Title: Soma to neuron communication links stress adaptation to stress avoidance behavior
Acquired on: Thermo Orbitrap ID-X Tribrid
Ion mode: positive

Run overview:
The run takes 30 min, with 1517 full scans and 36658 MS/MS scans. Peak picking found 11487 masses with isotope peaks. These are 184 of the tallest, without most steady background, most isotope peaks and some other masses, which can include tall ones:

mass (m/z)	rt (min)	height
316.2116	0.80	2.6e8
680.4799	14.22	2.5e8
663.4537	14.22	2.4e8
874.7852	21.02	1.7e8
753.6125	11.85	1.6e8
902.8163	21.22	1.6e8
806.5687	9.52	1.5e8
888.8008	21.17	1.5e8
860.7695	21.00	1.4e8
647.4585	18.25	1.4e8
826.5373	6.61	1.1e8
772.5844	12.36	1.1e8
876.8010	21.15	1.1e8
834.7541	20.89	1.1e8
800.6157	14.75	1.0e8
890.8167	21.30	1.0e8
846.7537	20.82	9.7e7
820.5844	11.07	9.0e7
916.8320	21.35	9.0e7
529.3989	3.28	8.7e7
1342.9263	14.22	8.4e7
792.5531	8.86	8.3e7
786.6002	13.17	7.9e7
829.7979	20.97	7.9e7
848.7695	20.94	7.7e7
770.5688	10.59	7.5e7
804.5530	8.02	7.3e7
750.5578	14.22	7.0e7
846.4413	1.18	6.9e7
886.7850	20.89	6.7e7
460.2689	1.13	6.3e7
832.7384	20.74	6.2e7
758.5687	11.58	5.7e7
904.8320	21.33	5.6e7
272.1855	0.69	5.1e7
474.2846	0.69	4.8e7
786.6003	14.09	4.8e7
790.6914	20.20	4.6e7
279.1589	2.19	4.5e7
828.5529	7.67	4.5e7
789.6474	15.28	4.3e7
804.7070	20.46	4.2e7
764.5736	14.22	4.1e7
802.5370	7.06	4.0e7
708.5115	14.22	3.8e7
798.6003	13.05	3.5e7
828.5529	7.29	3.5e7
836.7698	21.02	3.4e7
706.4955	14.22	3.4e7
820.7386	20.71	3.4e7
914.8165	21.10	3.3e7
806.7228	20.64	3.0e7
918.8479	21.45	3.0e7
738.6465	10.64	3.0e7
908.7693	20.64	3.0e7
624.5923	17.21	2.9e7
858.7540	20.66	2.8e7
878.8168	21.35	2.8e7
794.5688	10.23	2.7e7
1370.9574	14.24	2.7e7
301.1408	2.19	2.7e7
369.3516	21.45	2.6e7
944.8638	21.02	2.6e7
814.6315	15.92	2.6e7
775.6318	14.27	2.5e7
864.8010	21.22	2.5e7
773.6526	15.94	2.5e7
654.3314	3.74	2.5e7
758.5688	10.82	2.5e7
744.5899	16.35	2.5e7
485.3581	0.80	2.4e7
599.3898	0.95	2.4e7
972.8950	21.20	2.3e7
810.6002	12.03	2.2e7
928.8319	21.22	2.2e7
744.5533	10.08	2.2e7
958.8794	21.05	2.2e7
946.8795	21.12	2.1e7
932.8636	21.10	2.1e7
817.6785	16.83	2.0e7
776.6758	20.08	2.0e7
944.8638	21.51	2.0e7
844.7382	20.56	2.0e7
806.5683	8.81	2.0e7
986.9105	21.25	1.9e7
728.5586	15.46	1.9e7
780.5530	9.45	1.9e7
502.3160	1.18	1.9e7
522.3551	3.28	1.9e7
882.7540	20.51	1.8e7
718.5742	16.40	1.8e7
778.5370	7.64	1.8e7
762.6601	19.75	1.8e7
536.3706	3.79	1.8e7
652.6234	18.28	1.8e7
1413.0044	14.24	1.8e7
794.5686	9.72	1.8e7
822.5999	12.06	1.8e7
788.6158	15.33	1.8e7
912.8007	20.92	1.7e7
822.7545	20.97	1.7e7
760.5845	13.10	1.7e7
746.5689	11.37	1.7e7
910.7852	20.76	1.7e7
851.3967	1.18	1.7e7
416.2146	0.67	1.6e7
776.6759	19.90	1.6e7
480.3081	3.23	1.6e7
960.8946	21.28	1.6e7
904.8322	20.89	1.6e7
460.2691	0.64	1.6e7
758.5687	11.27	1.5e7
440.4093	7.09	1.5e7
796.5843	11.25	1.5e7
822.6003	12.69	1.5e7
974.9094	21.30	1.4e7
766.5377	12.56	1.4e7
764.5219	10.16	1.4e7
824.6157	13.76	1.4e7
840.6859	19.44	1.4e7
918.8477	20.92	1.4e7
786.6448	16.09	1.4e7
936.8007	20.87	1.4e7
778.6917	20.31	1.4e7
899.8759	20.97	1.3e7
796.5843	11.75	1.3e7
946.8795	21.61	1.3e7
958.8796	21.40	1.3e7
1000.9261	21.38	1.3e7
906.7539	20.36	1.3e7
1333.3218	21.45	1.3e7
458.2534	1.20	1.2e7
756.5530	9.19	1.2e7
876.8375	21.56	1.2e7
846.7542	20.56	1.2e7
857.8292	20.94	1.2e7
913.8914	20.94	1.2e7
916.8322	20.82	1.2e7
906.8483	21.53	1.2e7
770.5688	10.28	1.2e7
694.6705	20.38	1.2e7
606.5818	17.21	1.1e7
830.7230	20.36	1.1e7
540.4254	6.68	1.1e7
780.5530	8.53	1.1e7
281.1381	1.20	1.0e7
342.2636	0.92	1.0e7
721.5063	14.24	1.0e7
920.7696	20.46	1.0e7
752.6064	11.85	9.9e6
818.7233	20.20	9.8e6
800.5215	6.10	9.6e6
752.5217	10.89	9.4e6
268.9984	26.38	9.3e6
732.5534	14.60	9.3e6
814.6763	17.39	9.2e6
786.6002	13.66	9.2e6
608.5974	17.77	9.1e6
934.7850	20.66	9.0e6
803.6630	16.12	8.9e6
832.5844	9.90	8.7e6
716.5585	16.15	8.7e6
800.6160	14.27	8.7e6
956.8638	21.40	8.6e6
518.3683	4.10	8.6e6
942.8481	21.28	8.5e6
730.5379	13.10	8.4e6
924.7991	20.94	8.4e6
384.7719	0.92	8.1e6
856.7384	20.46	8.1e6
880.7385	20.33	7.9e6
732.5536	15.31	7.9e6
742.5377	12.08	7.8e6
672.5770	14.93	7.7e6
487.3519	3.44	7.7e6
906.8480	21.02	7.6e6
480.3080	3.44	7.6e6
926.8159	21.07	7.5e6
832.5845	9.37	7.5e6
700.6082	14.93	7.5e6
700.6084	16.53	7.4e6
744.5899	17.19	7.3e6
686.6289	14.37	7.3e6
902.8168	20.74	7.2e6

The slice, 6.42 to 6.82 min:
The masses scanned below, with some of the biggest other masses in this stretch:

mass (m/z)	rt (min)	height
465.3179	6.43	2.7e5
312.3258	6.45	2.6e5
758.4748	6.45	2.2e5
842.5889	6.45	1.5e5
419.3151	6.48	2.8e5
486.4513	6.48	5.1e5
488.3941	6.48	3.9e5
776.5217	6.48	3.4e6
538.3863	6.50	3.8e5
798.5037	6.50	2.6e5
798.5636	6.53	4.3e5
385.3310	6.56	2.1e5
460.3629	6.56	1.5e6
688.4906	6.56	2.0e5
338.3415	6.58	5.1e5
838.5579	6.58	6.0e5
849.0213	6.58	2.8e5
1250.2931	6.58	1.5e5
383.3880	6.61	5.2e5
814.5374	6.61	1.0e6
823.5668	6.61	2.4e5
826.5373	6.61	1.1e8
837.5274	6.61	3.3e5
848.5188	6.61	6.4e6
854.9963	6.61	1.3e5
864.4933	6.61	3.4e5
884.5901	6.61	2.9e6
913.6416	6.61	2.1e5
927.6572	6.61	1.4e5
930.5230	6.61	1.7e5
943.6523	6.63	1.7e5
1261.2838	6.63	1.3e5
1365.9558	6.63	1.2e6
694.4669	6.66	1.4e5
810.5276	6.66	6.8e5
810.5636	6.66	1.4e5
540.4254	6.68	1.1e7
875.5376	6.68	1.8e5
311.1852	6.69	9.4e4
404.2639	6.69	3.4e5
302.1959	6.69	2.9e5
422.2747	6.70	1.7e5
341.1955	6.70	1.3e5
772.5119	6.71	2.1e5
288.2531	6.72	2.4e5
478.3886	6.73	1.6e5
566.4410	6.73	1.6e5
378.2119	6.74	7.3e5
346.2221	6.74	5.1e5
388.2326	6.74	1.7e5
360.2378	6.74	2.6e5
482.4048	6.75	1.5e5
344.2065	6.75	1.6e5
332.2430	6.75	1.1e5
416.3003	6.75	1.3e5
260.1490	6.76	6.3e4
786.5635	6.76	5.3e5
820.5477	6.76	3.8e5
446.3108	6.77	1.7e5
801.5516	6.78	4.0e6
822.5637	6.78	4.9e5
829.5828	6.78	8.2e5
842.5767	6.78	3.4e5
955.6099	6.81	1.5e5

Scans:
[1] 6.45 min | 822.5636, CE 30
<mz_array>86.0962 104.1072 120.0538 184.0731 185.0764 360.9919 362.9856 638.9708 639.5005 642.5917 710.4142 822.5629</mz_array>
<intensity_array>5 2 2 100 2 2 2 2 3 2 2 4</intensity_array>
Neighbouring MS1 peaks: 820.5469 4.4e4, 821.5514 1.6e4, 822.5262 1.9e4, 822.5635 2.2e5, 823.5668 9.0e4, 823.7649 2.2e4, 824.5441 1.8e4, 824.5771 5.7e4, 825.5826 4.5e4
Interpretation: Likely formula C46H80NO9P ([M+H]+, ion C46H81NO9P+). (p = 0.87). Likely class: Glycerophospholipids.
Peak assignments: m/z 86.0962 C5H12N+; m/z 184.0731 C5H15NO4P+; m/z 822.5629 precursor

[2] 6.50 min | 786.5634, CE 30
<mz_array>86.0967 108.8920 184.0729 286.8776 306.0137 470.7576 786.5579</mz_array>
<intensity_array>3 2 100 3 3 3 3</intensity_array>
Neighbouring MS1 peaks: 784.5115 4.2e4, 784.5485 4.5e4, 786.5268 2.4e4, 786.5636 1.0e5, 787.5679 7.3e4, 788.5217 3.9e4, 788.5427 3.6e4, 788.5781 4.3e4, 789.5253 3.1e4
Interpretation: Likely formula C43H80NO9P ([M+H]+, ion C43H81NO9P+). (p = 0.75).
Peak assignments: m/z 184.0729 C5H15NO4P+; m/z 786.5579 precursor

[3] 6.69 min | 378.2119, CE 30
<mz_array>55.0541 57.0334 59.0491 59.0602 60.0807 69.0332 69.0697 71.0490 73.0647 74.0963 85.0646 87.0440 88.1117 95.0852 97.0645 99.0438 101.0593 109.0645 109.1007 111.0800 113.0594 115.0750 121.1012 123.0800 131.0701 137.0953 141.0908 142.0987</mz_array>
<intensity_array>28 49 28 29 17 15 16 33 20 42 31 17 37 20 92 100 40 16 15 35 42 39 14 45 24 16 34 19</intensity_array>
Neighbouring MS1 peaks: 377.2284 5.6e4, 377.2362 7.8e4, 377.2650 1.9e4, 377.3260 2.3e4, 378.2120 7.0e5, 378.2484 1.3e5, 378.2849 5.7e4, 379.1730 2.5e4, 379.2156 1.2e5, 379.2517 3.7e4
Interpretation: Composition C17H32NO8+; not identified further. This scan alone may not settle the call. (p = 0.96).
Peak assignments: m/z 55.0541 C4H7+; m/z 57.0334 C3H5O+; m/z 59.0491 C3H7O+; m/z 69.0332 C4H5O+; m/z 69.0697 C5H9+; m/z 71.0490 C4H7O+; m/z 73.0647 C4H9O+; m/z 85.0646 C5H9O+; m/z 87.0440 C4H7O2+; m/z 95.0852 C7H11+; m/z 97.0645 C6H9O+; m/z 99.0438 C5H7O2+; m/z 101.0593 C5H9O2+; m/z 109.0645 C7H9O+; m/z 109.1007 C8H13+; m/z 111.0800 C7H11O+; m/z 113.0594 C6H9O2+; m/z 115.0750 C6H11O2+; m/z 121.1012 C9H13+; m/z 123.0800 C8H11O+; m/z 131.0701 C6H11O3+; m/z 137.0953 C9H13O+; m/z 141.0908 C8H13O2+

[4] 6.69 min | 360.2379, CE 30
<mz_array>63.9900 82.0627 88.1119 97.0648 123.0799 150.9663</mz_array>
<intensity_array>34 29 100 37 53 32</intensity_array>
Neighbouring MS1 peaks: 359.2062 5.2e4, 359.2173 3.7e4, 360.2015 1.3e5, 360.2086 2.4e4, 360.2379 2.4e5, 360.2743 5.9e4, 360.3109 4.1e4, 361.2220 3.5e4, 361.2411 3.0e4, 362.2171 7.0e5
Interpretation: Tentative composition C18H34NO6+. This scan alone may not settle the call. (p = 0.88) The spectrum may be mixed.
Peak assignments: m/z 88.1119 C5H14N+; m/z 97.0648 C6H9O+; m/z 123.0799 C8H11O+

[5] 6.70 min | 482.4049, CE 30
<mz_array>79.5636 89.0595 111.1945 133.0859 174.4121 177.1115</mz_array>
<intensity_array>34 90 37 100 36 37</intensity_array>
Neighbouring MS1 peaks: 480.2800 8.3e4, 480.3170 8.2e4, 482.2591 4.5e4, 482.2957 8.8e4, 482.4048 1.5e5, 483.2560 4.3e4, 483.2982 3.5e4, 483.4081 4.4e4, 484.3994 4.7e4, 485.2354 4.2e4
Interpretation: Likely formula C25H52O7 ([M+NH4]+, ion C25H56NO7+). (p = 0.92) Likely class: Organooxygen compounds. This scan alone may not settle the call.

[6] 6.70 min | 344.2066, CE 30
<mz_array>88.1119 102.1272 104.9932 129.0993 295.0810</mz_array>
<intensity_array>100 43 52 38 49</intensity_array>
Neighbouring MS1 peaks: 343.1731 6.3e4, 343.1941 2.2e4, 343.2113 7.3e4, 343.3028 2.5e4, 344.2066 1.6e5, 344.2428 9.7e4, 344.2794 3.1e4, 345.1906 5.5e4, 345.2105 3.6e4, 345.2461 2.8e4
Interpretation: Composition C17H30NO6+; not identified further. Another ion of the same compound would help confirm this. (p = 0.91).
Peak assignments: m/z 88.1119 C5H14N+; m/z 102.1272 C6H16N+

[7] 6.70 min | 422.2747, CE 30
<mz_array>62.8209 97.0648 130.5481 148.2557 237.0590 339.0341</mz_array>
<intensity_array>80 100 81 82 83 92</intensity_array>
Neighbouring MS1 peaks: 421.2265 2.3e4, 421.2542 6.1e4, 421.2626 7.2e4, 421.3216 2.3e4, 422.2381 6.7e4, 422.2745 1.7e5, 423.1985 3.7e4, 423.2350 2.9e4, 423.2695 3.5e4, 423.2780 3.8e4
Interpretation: Tentative composition C20H40NO8+. Another ion of the same compound would help confirm this. Much of the strong signal is not assigned to this ion.

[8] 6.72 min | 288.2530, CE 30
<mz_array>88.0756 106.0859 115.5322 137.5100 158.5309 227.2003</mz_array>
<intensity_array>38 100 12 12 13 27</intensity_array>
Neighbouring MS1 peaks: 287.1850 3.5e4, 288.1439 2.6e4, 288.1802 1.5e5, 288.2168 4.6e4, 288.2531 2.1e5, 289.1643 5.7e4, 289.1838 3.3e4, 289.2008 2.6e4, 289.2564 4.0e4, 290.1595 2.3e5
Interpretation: [M+H]+ of C16H33NO3: Lauryl diethanolamide, CCCCCCCCCCCC(=O)N(CCO)CCO, or an isomer much like it. (p = 0.99) Likely class: Fatty Acyls. The spectrum may be mixed.
Peak assignments: m/z 88.0756 C4H10NO+; m/z 106.0859 C4H12NO2+; m/z 227.2003 C14H27O2+ (C2H7NO lost)
Candidates for C16H33NO3 [M+H]+, with the chance of each: Lauryl diethanolamide, CCCCCCCCCCCC(=O)N(CCO)CCO: 0.16; not listed: 0.84

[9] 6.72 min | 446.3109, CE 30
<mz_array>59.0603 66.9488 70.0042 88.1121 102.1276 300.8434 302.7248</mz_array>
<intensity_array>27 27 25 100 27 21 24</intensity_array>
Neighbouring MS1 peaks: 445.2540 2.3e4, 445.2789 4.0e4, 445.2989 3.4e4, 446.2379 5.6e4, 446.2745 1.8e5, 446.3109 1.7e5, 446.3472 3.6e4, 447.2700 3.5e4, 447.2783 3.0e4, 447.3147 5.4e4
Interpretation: Fragments with one fitting formula: 102.1276 C6H16N+, 88.1121 C5H14N+, 59.0603 C2H7N2+. Formula: undetermined. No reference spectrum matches. The spectrum may be mixed.

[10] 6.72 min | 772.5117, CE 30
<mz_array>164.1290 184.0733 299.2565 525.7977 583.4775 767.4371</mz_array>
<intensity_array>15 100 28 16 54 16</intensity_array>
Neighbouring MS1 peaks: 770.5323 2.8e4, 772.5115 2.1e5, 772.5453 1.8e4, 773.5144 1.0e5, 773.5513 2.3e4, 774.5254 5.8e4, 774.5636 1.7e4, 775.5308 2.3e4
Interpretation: Likely formula C41H74NO10P ([M+H]+, ion C41H75NO10P+).

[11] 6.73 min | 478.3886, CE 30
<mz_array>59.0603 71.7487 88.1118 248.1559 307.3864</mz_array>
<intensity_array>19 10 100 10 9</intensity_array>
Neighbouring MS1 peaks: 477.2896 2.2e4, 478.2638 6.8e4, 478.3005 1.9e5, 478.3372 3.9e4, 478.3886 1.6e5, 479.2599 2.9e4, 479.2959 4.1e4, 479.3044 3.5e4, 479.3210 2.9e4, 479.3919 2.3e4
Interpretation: Tentative composition C29H52NO4+. This scan alone may not settle the call. (p = 0.89) The spectrum may be mixed.
Peak assignments: m/z 88.1118 C5H14N+

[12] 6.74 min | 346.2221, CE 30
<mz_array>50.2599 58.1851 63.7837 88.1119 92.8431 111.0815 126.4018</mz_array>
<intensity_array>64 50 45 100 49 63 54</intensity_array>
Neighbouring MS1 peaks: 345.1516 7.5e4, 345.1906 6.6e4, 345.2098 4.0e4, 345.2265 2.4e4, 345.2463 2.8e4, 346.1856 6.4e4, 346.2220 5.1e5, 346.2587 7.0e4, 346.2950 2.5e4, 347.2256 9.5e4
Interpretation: Tentative composition C17H32NO6+. Much of the strong signal is not assigned to this ion.

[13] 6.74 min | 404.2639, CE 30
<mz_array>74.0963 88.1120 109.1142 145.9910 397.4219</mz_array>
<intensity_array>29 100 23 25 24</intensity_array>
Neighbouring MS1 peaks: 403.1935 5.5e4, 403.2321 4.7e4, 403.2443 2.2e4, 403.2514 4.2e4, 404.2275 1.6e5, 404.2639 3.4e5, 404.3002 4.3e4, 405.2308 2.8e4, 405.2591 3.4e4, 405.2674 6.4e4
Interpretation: Tentative composition C20H38NO7+. This scan alone may not settle the call. (p = 0.89).
Peak assignments: m/z 74.0963 C4H12N+; m/z 88.1120 C5H14N+

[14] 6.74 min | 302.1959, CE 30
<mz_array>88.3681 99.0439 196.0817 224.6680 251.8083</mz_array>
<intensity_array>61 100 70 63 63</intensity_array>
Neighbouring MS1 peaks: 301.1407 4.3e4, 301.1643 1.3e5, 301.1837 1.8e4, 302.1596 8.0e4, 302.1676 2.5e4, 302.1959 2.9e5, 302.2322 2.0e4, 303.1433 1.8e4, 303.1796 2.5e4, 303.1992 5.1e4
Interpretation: Tentative composition C15H28NO5+. Much of the strong signal is not assigned to this ion.

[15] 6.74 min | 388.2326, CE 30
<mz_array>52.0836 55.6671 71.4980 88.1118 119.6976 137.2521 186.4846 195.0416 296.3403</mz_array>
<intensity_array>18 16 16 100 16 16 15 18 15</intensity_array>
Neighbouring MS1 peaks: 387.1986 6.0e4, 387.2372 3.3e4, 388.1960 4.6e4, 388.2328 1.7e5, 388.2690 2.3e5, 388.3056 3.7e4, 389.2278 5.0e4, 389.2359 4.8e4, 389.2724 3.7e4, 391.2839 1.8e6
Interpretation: Tentative composition C19H34NO7+. This scan alone may not settle the call. Much of the strong signal is not assigned to this ion. The spectrum may be mixed.

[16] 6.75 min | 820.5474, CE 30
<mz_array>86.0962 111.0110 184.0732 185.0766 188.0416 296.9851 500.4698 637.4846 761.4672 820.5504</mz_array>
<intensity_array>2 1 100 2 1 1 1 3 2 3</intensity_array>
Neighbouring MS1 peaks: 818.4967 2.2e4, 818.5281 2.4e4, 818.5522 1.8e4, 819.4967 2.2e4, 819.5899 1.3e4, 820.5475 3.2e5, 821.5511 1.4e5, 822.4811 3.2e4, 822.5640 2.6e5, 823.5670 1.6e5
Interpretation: Likely the lipid PC 38:7;O (C46H78NO9P, [M+H]+). (p = 0.89).
Peak assignments: m/z 184.0732 C5H15NO4P+; m/z 820.5504 precursor

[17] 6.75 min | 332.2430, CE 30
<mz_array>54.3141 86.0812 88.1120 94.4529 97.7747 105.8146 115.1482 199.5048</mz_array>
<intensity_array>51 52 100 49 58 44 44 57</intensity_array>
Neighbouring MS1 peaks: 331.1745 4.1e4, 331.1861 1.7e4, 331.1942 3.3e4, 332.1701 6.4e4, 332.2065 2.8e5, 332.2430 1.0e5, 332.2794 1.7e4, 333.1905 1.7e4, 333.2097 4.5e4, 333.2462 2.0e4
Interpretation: Tentative composition C17H34NO5+. Much of the strong signal is not assigned to this ion. The spectrum may be mixed.

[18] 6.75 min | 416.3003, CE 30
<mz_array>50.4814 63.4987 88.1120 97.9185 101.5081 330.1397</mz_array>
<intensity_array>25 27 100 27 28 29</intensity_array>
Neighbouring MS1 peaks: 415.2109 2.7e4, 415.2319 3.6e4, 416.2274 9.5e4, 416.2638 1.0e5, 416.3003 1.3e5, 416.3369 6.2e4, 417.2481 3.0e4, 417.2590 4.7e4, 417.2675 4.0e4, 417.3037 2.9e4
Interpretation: Tentative composition C22H42NO6+. This scan alone may not settle the call. Much of the strong signal is not assigned to this ion. The spectrum may be mixed.

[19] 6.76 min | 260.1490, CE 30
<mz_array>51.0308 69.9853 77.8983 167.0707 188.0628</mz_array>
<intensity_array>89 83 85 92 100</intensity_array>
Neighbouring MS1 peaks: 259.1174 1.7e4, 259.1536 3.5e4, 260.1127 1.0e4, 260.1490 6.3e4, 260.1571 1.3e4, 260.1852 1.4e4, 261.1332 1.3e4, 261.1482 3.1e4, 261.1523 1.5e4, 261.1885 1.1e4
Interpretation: Tentative composition C12H22NO5+. This scan alone may not settle the call. Much of the strong signal is not assigned to this ion.

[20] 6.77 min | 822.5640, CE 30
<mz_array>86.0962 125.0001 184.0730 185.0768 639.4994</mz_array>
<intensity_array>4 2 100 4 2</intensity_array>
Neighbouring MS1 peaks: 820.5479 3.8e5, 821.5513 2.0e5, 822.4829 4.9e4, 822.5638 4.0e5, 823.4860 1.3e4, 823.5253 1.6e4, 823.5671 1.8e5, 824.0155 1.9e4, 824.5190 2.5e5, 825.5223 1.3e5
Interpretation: Likely formula C46H80NO9P ([M+H]+, ion C46H81NO9P+). (p = 0.89). Likely class: Glycerophospholipids.
Peak assignments: m/z 184.0730 C5H15NO4P+

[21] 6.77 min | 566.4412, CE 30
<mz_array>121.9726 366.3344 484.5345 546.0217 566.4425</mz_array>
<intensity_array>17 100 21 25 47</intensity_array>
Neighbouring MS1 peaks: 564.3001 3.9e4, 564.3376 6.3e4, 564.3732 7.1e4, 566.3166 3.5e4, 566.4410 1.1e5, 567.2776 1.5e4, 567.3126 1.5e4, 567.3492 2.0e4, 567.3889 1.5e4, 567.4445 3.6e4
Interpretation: Tentative composition C33H60NO6+. This scan alone may not settle the call.

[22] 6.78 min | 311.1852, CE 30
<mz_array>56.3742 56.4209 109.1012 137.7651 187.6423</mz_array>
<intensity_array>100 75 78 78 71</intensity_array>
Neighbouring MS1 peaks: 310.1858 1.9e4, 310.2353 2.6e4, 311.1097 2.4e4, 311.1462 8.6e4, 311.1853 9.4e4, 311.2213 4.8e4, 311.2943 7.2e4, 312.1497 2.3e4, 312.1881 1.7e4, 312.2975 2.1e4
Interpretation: Tentative composition C17H27O5+. Another ion of the same compound would help confirm this. Much of the strong signal is not assigned to this ion. The spectrum may be mixed.

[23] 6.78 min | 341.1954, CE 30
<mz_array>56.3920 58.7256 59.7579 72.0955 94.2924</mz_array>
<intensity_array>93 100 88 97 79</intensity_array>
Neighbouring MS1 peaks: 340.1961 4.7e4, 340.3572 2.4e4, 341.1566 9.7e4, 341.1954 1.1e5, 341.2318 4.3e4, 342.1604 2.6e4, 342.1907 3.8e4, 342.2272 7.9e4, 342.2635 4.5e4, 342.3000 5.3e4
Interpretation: Tentative composition C18H29O6+. Another ion of the same compound would help confirm this. Much of the strong signal is not assigned to this ion. The spectrum may be mixed.

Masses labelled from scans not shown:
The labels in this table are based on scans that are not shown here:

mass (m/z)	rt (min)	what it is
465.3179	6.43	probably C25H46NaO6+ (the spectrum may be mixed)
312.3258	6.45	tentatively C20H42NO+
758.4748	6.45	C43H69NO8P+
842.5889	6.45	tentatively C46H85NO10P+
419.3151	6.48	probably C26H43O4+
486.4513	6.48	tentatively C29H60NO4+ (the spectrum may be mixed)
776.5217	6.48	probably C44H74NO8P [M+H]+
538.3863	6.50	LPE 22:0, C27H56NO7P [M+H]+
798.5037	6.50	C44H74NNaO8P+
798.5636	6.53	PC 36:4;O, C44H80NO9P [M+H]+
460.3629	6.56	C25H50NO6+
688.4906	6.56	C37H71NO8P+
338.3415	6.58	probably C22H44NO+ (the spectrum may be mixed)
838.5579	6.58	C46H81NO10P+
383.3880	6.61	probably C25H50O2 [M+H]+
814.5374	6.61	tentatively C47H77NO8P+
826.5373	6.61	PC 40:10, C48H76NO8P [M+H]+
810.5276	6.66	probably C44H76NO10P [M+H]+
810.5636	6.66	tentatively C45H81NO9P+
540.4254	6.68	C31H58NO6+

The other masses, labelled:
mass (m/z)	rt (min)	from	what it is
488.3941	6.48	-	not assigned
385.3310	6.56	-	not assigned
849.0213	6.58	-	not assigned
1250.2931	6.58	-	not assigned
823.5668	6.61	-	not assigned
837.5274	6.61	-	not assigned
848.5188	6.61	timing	probably [M+Na]+ of the molecule that gives 826.5373 (PC 40:10)
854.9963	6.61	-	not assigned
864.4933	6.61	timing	probably [M+K]+ of the molecule that gives 826.5373 (PC 40:10)
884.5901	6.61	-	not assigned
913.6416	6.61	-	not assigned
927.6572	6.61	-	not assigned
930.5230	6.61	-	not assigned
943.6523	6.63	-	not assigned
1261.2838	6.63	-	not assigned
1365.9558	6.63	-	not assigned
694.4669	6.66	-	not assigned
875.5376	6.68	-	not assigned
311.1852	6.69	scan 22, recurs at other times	tentatively C17H27O5+ (the spectrum may be mixed) (perhaps background, or a peak's tail)
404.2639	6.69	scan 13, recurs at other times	tentatively C20H38NO7+ (perhaps background, or a peak's tail)
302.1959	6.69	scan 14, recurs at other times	tentatively C15H28NO5+ (the spectrum may be mixed) (perhaps background, or a peak's tail)
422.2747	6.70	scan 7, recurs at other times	tentatively C20H40NO8+ (the spectrum may be mixed) (perhaps background, or a peak's tail)
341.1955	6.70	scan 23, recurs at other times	tentatively C18H29O6+ (the spectrum may be mixed) (perhaps background, or a peak's tail)
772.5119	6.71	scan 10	probably C41H74NO10P [M+H]+
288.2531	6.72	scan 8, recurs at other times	Lauryl diethanolamide or an isomer, C16H33NO3 [M+H]+ (the spectrum may be mixed), usually a lab contaminant (perhaps background, or a peak's tail)
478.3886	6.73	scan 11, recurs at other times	tentatively C29H52NO4+ (the spectrum may be mixed) (perhaps background, or a peak's tail)
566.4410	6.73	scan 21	tentatively C33H60NO6+
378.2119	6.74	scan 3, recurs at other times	probably C17H32NO8+ (perhaps background, or a peak's tail)
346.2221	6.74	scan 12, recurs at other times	tentatively C17H32NO6+ (the spectrum may be mixed) (perhaps background, or a peak's tail)
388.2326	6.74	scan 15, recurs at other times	tentatively C19H34NO7+ (the spectrum may be mixed) (perhaps background, or a peak's tail)
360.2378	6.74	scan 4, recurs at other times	tentatively C18H34NO6+ (the spectrum may be mixed) (perhaps background, or a peak's tail)
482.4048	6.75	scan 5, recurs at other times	probably C25H52O7 [M+NH4]+ (perhaps background, or a peak's tail)
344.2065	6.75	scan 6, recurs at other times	probably C17H30NO6+ (perhaps background, or a peak's tail)
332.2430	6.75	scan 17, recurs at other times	tentatively C17H34NO5+ (the spectrum may be mixed) (perhaps background, or a peak's tail)
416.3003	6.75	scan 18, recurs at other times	tentatively C22H42NO6+ (the spectrum may be mixed) (perhaps background, or a peak's tail)
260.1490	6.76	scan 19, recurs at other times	tentatively C12H22NO5+ (the spectrum may be mixed) (perhaps background, or a peak's tail)
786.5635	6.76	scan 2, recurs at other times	probably C43H80NO9P [M+H]+ (perhaps background, or a peak's tail)
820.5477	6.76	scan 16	likely PC 38:7;O, C46H78NO9P [M+H]+
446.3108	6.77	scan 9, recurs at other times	not assigned (perhaps background, or a peak's tail)
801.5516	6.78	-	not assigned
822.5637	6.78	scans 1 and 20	probably C46H80NO9P [M+H]+
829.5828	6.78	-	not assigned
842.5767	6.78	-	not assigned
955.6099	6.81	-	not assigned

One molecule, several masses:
- At 6.61 min, 3 masses probably come from one molecule, PC 40:10 (C48H76NO8P): 826.5373 [M+H]+, 848.5188 [M+Na]+ and 864.4933 [M+K]+.